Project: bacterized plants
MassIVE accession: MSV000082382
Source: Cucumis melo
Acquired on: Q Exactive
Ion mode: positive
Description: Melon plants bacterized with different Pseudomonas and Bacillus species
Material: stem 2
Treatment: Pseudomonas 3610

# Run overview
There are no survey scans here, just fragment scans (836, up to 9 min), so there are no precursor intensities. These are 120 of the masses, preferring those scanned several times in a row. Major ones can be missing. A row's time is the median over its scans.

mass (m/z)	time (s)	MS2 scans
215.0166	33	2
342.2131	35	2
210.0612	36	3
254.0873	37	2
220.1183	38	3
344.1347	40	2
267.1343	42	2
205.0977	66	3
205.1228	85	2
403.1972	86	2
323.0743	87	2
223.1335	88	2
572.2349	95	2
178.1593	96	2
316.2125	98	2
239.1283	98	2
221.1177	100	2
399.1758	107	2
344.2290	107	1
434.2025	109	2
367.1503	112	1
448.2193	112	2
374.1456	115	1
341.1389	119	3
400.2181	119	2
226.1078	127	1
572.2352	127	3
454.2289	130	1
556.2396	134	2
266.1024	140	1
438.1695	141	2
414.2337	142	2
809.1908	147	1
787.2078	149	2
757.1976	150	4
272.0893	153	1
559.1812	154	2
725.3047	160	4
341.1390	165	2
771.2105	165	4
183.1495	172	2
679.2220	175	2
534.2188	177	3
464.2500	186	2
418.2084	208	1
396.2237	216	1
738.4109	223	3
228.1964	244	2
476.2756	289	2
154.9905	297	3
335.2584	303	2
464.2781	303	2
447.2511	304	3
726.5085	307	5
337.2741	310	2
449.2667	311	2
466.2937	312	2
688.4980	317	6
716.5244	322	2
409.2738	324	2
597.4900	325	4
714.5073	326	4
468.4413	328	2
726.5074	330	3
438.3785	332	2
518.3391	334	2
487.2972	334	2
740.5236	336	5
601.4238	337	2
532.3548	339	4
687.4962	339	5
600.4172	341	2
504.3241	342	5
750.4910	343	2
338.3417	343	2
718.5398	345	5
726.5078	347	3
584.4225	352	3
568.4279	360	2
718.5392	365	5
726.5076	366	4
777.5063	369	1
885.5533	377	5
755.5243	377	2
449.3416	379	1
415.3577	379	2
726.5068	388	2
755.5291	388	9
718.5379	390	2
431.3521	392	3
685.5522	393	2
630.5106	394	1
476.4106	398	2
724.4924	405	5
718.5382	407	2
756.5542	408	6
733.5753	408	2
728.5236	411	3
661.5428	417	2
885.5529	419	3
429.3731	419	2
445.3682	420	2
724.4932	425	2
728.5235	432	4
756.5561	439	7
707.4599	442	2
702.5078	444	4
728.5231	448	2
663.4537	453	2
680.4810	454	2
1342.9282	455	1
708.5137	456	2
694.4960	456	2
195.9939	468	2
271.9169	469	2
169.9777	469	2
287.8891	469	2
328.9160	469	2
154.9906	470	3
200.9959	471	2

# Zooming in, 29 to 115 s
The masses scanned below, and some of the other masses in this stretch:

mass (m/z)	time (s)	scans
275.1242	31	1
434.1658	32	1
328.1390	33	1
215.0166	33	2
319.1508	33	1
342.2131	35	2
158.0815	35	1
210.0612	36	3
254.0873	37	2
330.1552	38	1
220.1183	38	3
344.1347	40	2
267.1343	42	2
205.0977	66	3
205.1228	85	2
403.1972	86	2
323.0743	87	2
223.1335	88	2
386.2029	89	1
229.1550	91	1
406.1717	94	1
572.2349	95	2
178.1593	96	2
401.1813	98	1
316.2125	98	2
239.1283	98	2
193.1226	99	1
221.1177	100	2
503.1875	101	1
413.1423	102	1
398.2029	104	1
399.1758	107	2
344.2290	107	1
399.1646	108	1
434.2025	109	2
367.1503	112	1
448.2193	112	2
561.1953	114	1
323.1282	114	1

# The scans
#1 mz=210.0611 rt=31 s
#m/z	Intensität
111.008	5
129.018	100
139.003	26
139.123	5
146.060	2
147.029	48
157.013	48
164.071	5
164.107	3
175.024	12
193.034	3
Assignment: Putatively Citric acid (C6H8O7, [M+NH4]+): O=C(O)CC(O)(CC(=O)O)C(=O)O. Compound class: Carboxylic acids and derivatives.
Assigned peaks:
193.034 = C6H9O7+ (loss of NH3)
175.024 = C6H7O6+ (loss of H2O + NH3)
157.013 = C6H5O5+ (loss of 2 H2O + NH3)
147.029 = C5H7O5+ (loss of CH5NO2)
129.018 = C5H5O4+
111.008 = C5H3O3+

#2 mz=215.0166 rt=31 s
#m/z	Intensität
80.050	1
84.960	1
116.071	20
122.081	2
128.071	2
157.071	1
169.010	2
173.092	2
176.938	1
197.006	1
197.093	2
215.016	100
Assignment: Comes out with scan 1, and together they fit one molecule, C6H8O7, as [M+NH4]+ there and [M+Na]+ here. Going by this scan only: Likely inorganic or metal-containing ion. A better scan would help confirm this. (p = 0.78)

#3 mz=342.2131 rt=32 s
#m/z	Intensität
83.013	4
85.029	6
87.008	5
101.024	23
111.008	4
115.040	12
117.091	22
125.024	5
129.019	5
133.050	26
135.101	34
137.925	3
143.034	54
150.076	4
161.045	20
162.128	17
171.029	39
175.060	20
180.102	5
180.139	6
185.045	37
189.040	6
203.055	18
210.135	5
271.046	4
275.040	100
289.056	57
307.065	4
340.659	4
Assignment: Low-mass fragments fit 135.101 C6H15O3+, 125.024 C6H5O3+, 117.091 C6H13O2+, 115.040 C5H7O3+, 101.024 C4H5O3+, 87.008 C3H3O3+, 85.029 C4H5O2+.

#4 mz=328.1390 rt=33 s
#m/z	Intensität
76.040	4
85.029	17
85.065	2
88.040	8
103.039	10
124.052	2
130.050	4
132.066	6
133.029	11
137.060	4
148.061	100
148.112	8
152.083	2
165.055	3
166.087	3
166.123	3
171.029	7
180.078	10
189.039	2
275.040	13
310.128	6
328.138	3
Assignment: Best ion formula, uncertain: C15H22NO7+. A better scan would help confirm this. (p = 0.73).
Assigned peaks:
328.138 = precursor
310.128 = C15H20NO6+ (loss of H2O)
180.078 = C10H12O3+•
171.029 = C7H7O5+
148.112 = C10H14N+
148.061 = C5H10NO4+
133.029 = C8H5O2+
132.066 = C5H10NO3+
103.039 = C4H7O3+
88.040 = C3H6NO2+
85.029 = C4H5O2+

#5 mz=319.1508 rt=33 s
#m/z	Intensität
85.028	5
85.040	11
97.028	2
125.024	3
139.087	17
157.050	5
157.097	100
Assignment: Best ion formula, uncertain: C13H23N2O7+. (p = 0.64).
Assigned peaks:
157.097 = C7H13N2O2+
157.050 = C7H9O4+
139.087 = C7H11N2O+
85.040 = C3H5N2O+
85.028 = C4H5O2+

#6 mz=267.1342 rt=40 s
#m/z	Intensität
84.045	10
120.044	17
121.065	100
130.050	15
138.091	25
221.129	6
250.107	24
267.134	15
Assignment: [M+H]+ of C13H18N2O4, probably gamma-glutamyltyramine, NC(CCC(=O)NCCc1ccc(O)cc1)C(=O)O. (p = 0.72). Likely class: Carboxylic acids and derivatives.
Candidates for C13H18N2O4 [M+H]+, with the chance of each:
gamma-glutamyltyramine, NC(CCC(=O)NCCc1ccc(O)cc1)C(=O)O (0.72)
NC(=O)CCC(NCCc1ccc(O)cc1)C(=O)O (0.03)
something else (0.25)
Assigned peaks:
267.134 = precursor
250.107 = C13H16NO4+ (loss of NH3)
221.129 = C12H17N2O2+ (loss of CH2O2)
138.091 = C8H12NO+
130.050 = C5H8NO3+
121.065 = C8H9O+
120.044 = C7H6NO+
84.045 = C4H6NO+

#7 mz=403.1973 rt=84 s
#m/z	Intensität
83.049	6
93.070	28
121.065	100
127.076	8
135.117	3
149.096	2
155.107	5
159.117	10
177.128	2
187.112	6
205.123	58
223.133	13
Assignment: Likely formula C19H30O9 ([M+H]+, ion C19H31O9+). (p = 0.84).
Assigned peaks:
223.133 = C13H19O3+
205.123 = C13H17O2+
187.112 = C13H15O+
159.117 = C12H15+
155.107 = C9H15O2+
127.076 = C7H11O2+
121.065 = C8H9O+
93.070 = C7H9+
83.049 = C5H7O+

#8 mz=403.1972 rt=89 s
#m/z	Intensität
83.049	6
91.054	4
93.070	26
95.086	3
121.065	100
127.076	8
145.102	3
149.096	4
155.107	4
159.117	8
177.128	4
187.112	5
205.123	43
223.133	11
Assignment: Likely formula C19H30O9 ([M+H]+, ion C19H31O9+). (p = 0.84).
Assigned peaks:
223.133 = C13H19O3+
205.123 = C13H17O2+
187.112 = C13H15O+
159.117 = C12H15+
127.076 = C7H11O2+
121.065 = C8H9O+
93.070 = C7H9+
83.049 = C5H7O+

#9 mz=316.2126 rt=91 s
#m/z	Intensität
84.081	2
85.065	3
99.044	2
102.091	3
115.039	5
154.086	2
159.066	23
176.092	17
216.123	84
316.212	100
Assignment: Tentatively COC(=O)CCC(=O)OCCN1C(C)(C)CC(O)CC1(C)C (C16H29NO5, [M+H]+). (p = 0.65).
Candidates for C16H29NO5 [M+H]+, with the chance of each:
COC(=O)CCC(=O)OCCN1C(C)(C)CC(O)CC1(C)C (0.65)
C=C(CC(=O)OC)OOCCN1C(C)(C)CC(O)CC1(C)C (0.06)
COC(=O)CCC(=O)OCCN1C(C)(C)CCC(O)C1(C)C (0.03)
something else (0.26)
Assigned peaks:
316.212 = precursor
216.123 = C10H18NO4+
176.092 = C7H14NO4+
159.066 = C7H11O4+
115.039 = C5H7O3+

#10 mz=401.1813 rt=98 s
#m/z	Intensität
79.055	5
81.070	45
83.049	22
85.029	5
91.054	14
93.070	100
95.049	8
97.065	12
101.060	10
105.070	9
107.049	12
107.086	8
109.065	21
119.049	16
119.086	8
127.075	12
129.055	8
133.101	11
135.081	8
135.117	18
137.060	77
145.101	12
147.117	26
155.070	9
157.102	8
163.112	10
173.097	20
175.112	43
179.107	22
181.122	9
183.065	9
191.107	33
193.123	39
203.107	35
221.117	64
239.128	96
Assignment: Likely formula C19H28O9 ([M+H]+, ion C19H29O9+). (p = 0.78).
Assigned peaks:
239.128 = C13H19O4+
221.117 = C13H17O3+
203.107 = C13H15O2+
193.123 = C12H17O2+
191.107 = C12H15O2+
183.065 = C9H11O4+
181.122 = C11H17O2+
179.107 = C11H15O2+
175.112 = C12H15O+
173.097 = C12H13O+
163.112 = C11H15O+
157.102 = C12H13+
155.070 = C8H11O3+
147.117 = C11H15+
145.101 = C11H13+
137.060 = C8H9O2+
135.117 = C10H15+
135.081 = C9H11O+
133.101 = C10H13+
129.055 = C6H9O3+
127.075 = C7H11O2+
119.086 = C9H11+
119.049 = C8H7O+
109.065 = C7H9O+
107.086 = C8H11+
107.049 = C7H7O+
105.070 = C8H9+
101.060 = C5H9O2+
97.065 = C6H9O+
95.049 = C6H7O+
93.070 = C7H9+
91.054 = C7H7+
85.029 = C4H5O2+
83.049 = C5H7O+
81.070 = C6H9+
79.055 = C6H7+

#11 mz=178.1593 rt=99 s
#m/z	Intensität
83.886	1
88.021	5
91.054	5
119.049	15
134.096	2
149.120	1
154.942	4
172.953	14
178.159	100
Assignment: Best ion formula, uncertain: C12H20N+. The call may need more than this one scan.

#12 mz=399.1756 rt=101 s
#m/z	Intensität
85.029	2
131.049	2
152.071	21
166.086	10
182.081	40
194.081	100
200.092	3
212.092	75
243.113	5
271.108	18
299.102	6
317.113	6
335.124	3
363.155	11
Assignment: Best ion formula, uncertain: C18H27N2O8+. (p = 0.84).
Assigned peaks:
363.155 = C18H23N2O6+ (loss of 2 H2O)
317.113 = C16H17N2O5+
299.102 = C16H15N2O4+
271.108 = C15H15N2O3+
212.092 = C10H14NO4+
194.081 = C10H12NO3+
182.081 = C9H12NO3+
166.086 = C9H12NO2+
152.071 = C8H10NO2+

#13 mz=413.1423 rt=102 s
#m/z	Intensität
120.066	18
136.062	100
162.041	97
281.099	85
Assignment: [M+H]+ of C15H20N6O8, probably N6-Threonylcarbamoyladenosine, CC(O)C(NC(=O)Nc1ncnc2c1ncn2C1OC(CO)C(O)C1O)C(=O)O. (p = 0.76). Likely class: Purine nucleosides.
Candidates for C15H20N6O8 [M+H]+, with the chance of each:
N6-Threonylcarbamoyladenosine, CC(O)C(NC(=O)Nc1ncnc2c1ncn2C1OC(CO)C(O)C1O)C(=O)O (0.76)
something else (0.24)
Assigned peaks:
281.099 = C10H13N6O4+
162.041 = C6H4N5O+
136.062 = C5H6N5+ protonated adenine
120.066 = C4H10NO3+

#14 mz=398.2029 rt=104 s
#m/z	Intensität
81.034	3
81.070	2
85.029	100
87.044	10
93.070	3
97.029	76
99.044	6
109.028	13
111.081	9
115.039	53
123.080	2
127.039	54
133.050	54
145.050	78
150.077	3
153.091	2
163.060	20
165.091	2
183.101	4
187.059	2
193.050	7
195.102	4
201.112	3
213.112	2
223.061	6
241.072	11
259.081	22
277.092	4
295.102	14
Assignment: [M+NH4]+ of C16H28O10; a weak lead is C=C(C)CCOC1OC(COC2OCC(O)C(O)C2O)C(O)C(O)C1O or something close to it. (p = 0.52). Likely class: Fatty Acyls.
Candidates for C16H28O10 [M+NH4]+, with the chance of each:
C=C(C)CCOC1OC(COC2OCC(O)C(O)C2O)C(O)C(O)C1O (0.08)
C=C(C)CCOC1OC(COC2OC(CO)C(O)C2O)C(O)C(O)C1O (0.05)
CCC=CCOC1OC(COC2OCC(O)C(O)C2O)C(O)C(O)C1O (0.05)
something else (0.82)
Assigned peaks:
295.102 = C11H19O9+
193.050 = C10H9O4+
163.060 = C6H11O5+
145.050 = C6H9O4+
133.050 = C5H9O4+
127.039 = C6H7O3+
115.039 = C5H7O3+
111.081 = C7H11O+
109.028 = C6H5O2+
99.044 = C5H7O2+
97.029 = C5H5O2+
87.044 = C4H7O2+
85.029 = C4H5O2+

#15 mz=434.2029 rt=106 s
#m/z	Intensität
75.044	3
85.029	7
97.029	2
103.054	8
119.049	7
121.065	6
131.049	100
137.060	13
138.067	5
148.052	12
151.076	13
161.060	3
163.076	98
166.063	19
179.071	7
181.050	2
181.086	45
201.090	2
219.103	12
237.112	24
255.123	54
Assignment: [M+NH4]+ of C19H28O10; a weak lead is COc1cc(C=CCO)ccc1OC(CO)COC1OC(CO)C(O)C(O)C1O or something close to it. (p = 0.52).
Candidates for C19H28O10 [M+NH4]+, with the chance of each:
COc1cc(C=CCO)ccc1OC(CO)COC1OC(CO)C(O)C(O)C1O (0.28)
COc1cc(C=CCOC(CO)COC2OC(CO)C(O)C(O)C2O)ccc1O (0.13)
something else (0.59)
Assigned peaks:
255.123 = C13H19O5+
237.112 = C13H17O4+
219.103 = C13H15O3+
181.086 = C10H13O3+
179.071 = C10H11O3+
166.063 = C9H10O3+•
163.076 = C10H11O2+
151.076 = C9H11O2+
148.052 = C9H8O2+•
137.060 = C8H9O2+
131.049 = C9H7O+
121.065 = C8H9O+
119.049 = C8H7O+
103.054 = C8H7+
85.029 = C4H5O2+

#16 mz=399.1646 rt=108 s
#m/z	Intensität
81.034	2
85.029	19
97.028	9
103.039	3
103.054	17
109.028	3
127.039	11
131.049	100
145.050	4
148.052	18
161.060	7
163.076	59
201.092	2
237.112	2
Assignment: Elutes with scan 15, and the two masses fit one molecule, C19H28O10, as [M+NH4]+ there and [M+H-H2O]+ here. [M+H-H2O]+ of C19H28O10; a weak lead is COc1cc(C=CCO)ccc1OC(CO)COC1OC(CO)C(O)C(O)C1O or something close to it. (p = 0.51).
Candidates for C19H28O10 [M+H-H2O]+, with the chance of each:
COc1cc(C=CCO)ccc1OC(CO)COC1OC(CO)C(O)C(O)C1O (0.14)
COc1cc(C=CCOC(CO)COC2OC(CO)C(O)C(O)C2O)ccc1O (0.04)
something else (0.82)
Assigned peaks:
163.076 = C10H11O2+
161.060 = C10H9O2+
148.052 = C9H8O2+•
131.049 = C9H7O+
127.039 = C6H7O3+
103.054 = C8H7+
97.028 = C5H5O2+
85.029 = C4H5O2+

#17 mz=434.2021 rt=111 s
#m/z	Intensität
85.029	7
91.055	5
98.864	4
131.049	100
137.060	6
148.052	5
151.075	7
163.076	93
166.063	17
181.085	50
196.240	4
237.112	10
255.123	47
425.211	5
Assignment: [M+NH4]+ of C19H28O10; a weak lead is COc1cc(C=CCO)ccc1OC(CO)COC1OC(CO)C(O)C(O)C1O or something close to it. (p = 0.52).
Candidates for C19H28O10 [M+NH4]+, with the chance of each:
COc1cc(C=CCO)ccc1OC(CO)COC1OC(CO)C(O)C(O)C1O (0.28)
COc1cc(C=CCOC(CO)COC2OC(CO)C(O)C(O)C2O)ccc1O (0.13)
something else (0.59)
Assigned peaks:
255.123 = C13H19O5+
237.112 = C13H17O4+
181.085 = C10H13O3+
166.063 = C9H10O3+•
163.076 = C10H11O2+
151.075 = C9H11O2+
137.060 = C8H9O2+
131.049 = C9H7O+
91.055 = C7H7+
85.029 = C4H5O2+

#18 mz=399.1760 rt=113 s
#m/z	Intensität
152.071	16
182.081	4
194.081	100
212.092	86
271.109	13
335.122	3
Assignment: Likely formula C18H26N2O8 ([M+H]+, ion C18H27N2O8+). (p = 0.74).
Assigned peaks:
271.109 = C15H15N2O3+
212.092 = C10H14NO4+
194.081 = C10H12NO3+
152.071 = C8H10NO2+

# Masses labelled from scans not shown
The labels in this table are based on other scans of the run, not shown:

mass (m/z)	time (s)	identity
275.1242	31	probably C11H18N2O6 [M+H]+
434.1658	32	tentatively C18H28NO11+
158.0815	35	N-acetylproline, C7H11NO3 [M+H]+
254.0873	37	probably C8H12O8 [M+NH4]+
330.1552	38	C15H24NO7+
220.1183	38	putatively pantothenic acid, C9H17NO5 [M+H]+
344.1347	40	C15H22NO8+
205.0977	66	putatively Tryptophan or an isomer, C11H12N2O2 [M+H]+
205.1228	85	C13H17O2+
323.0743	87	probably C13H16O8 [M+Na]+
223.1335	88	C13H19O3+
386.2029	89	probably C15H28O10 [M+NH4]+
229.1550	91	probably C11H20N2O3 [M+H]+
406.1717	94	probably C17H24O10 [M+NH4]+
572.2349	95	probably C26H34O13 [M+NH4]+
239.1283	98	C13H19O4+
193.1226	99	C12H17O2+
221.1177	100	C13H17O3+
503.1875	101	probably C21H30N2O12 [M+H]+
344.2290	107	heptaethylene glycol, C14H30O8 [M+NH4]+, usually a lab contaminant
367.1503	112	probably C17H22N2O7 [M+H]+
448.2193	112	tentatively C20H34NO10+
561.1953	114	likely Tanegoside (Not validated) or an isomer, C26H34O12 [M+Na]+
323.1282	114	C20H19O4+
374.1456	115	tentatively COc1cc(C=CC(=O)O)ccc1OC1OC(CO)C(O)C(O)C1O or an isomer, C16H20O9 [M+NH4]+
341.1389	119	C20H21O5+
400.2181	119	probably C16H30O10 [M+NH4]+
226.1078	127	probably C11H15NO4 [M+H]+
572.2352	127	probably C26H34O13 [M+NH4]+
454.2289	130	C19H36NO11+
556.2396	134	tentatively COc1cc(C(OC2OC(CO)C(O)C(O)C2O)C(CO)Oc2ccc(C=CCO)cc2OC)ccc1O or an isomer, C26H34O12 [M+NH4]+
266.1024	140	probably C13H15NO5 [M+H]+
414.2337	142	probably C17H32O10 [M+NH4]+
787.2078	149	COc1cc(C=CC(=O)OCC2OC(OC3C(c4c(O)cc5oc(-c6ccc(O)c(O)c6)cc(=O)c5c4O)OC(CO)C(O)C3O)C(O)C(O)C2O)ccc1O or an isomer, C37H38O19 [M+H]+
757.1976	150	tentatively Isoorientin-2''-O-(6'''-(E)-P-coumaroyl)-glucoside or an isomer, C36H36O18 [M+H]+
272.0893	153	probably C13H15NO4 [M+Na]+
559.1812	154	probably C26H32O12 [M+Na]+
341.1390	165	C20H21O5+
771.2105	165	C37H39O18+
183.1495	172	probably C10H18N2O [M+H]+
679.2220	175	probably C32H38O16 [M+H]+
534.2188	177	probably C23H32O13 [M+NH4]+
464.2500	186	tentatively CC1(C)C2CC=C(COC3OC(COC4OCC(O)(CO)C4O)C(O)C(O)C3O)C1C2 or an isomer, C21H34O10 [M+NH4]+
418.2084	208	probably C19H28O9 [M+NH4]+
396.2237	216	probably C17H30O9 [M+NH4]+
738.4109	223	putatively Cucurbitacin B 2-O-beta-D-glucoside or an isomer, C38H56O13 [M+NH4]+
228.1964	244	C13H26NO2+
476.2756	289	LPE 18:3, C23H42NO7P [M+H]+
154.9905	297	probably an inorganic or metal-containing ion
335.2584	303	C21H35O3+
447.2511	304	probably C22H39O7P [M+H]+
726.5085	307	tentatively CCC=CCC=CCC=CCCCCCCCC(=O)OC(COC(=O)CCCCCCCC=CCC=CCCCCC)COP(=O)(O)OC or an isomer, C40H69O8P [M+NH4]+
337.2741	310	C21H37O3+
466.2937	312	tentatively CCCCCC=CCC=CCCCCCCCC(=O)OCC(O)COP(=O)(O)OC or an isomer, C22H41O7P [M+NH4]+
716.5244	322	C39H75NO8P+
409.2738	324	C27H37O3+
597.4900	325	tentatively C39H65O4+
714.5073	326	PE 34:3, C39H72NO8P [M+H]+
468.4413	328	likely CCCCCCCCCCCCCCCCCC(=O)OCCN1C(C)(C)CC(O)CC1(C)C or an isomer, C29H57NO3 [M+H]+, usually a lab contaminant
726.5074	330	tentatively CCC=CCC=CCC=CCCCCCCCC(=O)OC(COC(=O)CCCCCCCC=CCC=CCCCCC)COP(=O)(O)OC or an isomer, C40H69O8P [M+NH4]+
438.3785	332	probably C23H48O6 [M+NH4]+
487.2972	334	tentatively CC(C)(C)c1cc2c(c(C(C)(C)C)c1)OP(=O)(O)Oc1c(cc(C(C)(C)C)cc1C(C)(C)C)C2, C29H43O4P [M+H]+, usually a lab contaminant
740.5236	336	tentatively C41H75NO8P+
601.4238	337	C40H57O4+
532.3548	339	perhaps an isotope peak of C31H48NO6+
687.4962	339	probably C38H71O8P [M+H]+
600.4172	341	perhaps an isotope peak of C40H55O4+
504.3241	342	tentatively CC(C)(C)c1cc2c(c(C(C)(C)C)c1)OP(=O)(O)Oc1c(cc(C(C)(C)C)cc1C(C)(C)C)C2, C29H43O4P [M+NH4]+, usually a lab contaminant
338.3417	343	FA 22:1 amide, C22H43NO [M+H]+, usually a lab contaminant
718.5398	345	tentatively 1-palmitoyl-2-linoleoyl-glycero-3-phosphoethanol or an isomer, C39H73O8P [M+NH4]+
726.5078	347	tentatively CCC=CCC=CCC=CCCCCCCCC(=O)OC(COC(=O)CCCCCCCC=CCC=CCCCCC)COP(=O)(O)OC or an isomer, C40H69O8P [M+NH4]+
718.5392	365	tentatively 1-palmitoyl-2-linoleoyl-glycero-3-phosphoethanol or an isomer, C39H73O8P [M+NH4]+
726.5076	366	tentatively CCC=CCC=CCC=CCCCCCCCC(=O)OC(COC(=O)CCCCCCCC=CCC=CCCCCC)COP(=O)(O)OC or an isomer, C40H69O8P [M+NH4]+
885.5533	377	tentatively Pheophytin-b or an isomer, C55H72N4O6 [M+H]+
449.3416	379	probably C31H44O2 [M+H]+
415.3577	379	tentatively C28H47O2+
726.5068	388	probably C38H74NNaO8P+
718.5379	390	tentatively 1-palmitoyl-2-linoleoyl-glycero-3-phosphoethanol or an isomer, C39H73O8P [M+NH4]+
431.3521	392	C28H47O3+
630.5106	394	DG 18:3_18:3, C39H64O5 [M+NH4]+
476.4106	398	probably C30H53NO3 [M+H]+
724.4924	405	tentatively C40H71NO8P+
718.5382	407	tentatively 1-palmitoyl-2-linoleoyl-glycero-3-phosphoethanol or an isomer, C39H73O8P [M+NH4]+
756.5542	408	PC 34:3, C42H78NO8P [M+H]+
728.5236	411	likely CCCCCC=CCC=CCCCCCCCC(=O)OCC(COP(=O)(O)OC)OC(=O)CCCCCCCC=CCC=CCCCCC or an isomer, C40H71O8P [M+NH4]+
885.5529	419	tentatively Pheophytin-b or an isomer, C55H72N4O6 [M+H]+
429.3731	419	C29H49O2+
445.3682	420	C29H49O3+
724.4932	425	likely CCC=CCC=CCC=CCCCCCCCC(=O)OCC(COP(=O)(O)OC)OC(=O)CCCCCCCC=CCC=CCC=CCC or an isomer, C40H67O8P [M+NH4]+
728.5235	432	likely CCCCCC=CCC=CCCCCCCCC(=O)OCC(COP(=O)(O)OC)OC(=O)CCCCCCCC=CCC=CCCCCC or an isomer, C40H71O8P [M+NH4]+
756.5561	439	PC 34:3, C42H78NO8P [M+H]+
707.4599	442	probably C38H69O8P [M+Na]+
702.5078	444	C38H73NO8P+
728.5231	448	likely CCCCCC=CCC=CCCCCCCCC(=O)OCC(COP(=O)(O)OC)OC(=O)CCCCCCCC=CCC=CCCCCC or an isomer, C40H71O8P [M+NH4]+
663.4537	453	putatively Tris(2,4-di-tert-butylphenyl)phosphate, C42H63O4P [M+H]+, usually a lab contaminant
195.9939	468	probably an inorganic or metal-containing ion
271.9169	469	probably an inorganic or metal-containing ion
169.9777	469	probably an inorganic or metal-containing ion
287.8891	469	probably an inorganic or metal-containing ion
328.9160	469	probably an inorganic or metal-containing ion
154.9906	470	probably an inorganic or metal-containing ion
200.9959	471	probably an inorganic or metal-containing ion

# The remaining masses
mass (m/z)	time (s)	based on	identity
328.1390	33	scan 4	tentatively C15H22NO7+
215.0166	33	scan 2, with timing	probably [M+Na]+ of the molecule that gives 210.0612 (putatively Citric acid)
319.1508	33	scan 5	tentatively C13H23N2O7+
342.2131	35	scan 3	unknown
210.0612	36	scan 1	putatively Citric acid, C6H8O7 [M+NH4]+
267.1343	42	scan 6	likely gamma-glutamyltyramine, C13H18N2O4 [M+H]+
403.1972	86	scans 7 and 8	probably C19H30O9 [M+H]+
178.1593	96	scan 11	tentatively C12H20N+
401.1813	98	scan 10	probably C19H28O9 [M+H]+
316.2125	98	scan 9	tentatively COC(=O)CCC(=O)OCCN1C(C)(C)CC(O)CC1(C)C, C16H29NO5 [M+H]+, usually a lab contaminant
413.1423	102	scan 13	likely N6-Threonylcarbamoyladenosine, C15H20N6O8 [M+H]+
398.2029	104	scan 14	tentatively C=C(C)CCOC1OC(COC2OCC(O)C(O)C2O)C(O)C(O)C1O or an isomer, C16H28O10 [M+NH4]+
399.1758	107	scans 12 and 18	probably C18H26N2O8 [M+H]+
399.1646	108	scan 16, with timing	probably [M+H-H2O]+ of the molecule that gives 434.2025 (tentatively COc1cc(C=CCO)ccc1OC(CO)COC1OC(CO)C(O)C(O)C1O or an isomer)
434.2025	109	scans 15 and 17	tentatively COc1cc(C=CCO)ccc1OC(CO)COC1OC(CO)C(O)C(O)C1O or an isomer, C19H28O10 [M+NH4]+
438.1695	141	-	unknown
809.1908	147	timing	probably [M+Na]+ of the molecule that gives 787.2078 (C37H38O19)
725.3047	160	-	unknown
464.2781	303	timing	probably [M+NH4]+ of the molecule that gives 447.2511 (C22H39O7P)
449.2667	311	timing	probably [M+H]+ of the molecule that gives 466.2937 (tentatively CCCCCC=CCC=CCCCCCCCC(=O)OCC(O)COP(=O)(O)OC or an isomer)
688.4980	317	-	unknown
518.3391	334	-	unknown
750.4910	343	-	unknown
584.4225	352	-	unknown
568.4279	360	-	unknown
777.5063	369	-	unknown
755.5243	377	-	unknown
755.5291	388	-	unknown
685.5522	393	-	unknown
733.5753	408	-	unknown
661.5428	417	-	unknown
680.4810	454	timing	probably [M+NH4]+ of the molecule that gives 663.4537 (putatively Tris(2,4-di-tert-butylphenyl)phosphate), usually a lab contaminant
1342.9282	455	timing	probably [2M+NH4]+ of the molecule that gives 663.4537 (putatively Tris(2,4-di-tert-butylphenyl)phosphate), usually a lab contaminant
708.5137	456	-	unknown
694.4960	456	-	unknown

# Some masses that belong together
- At 36 s, 2 masses probably come from one molecule, putatively Citric acid (C6H8O7): 210.0612 [M+NH4]+ and 215.0166 [M+Na]+.
- At 109 s, 2 masses probably come from one molecule, tentatively COc1cc(C=CCO)ccc1OC(CO)COC1OC(CO)C(O)C(O)C1O or an isomer (C19H28O10): 434.2025 [M+NH4]+ and 399.1646 [M+H-H2O]+.
- At 149 s, 2 masses probably come from one molecule, COc1cc(C=CC(=O)OCC2OC(OC3C(c4c(O)cc5oc(-c6ccc(O)c(O)c6)cc(=O)c5c4O)OC(CO)C(O)C3O)C(O)C(O)C2O)ccc1O or an isomer (C37H38O19): 787.2078 [M+H]+ and 809.1908 [M+Na]+.
- At 304 s, 2 masses probably come from one molecule, C22H39O7P: 447.2511 [M+H]+ and 464.2781 [M+NH4]+.
- At 312 s, 2 masses probably come from one molecule, tentatively CCCCCC=CCC=CCCCCCCCC(=O)OCC(O)COP(=O)(O)OC or an isomer (C22H41O7P): 466.2937 [M+NH4]+ and 449.2667 [M+H]+.
- At 453 s, 3 masses probably come from one molecule, putatively Tris(2,4-di-tert-butylphenyl)phosphate (C42H63O4P), usually a lab contaminant: 663.4537 [M+H]+, 680.4810 [M+NH4]+ and 1342.9282 [2M+NH4]+.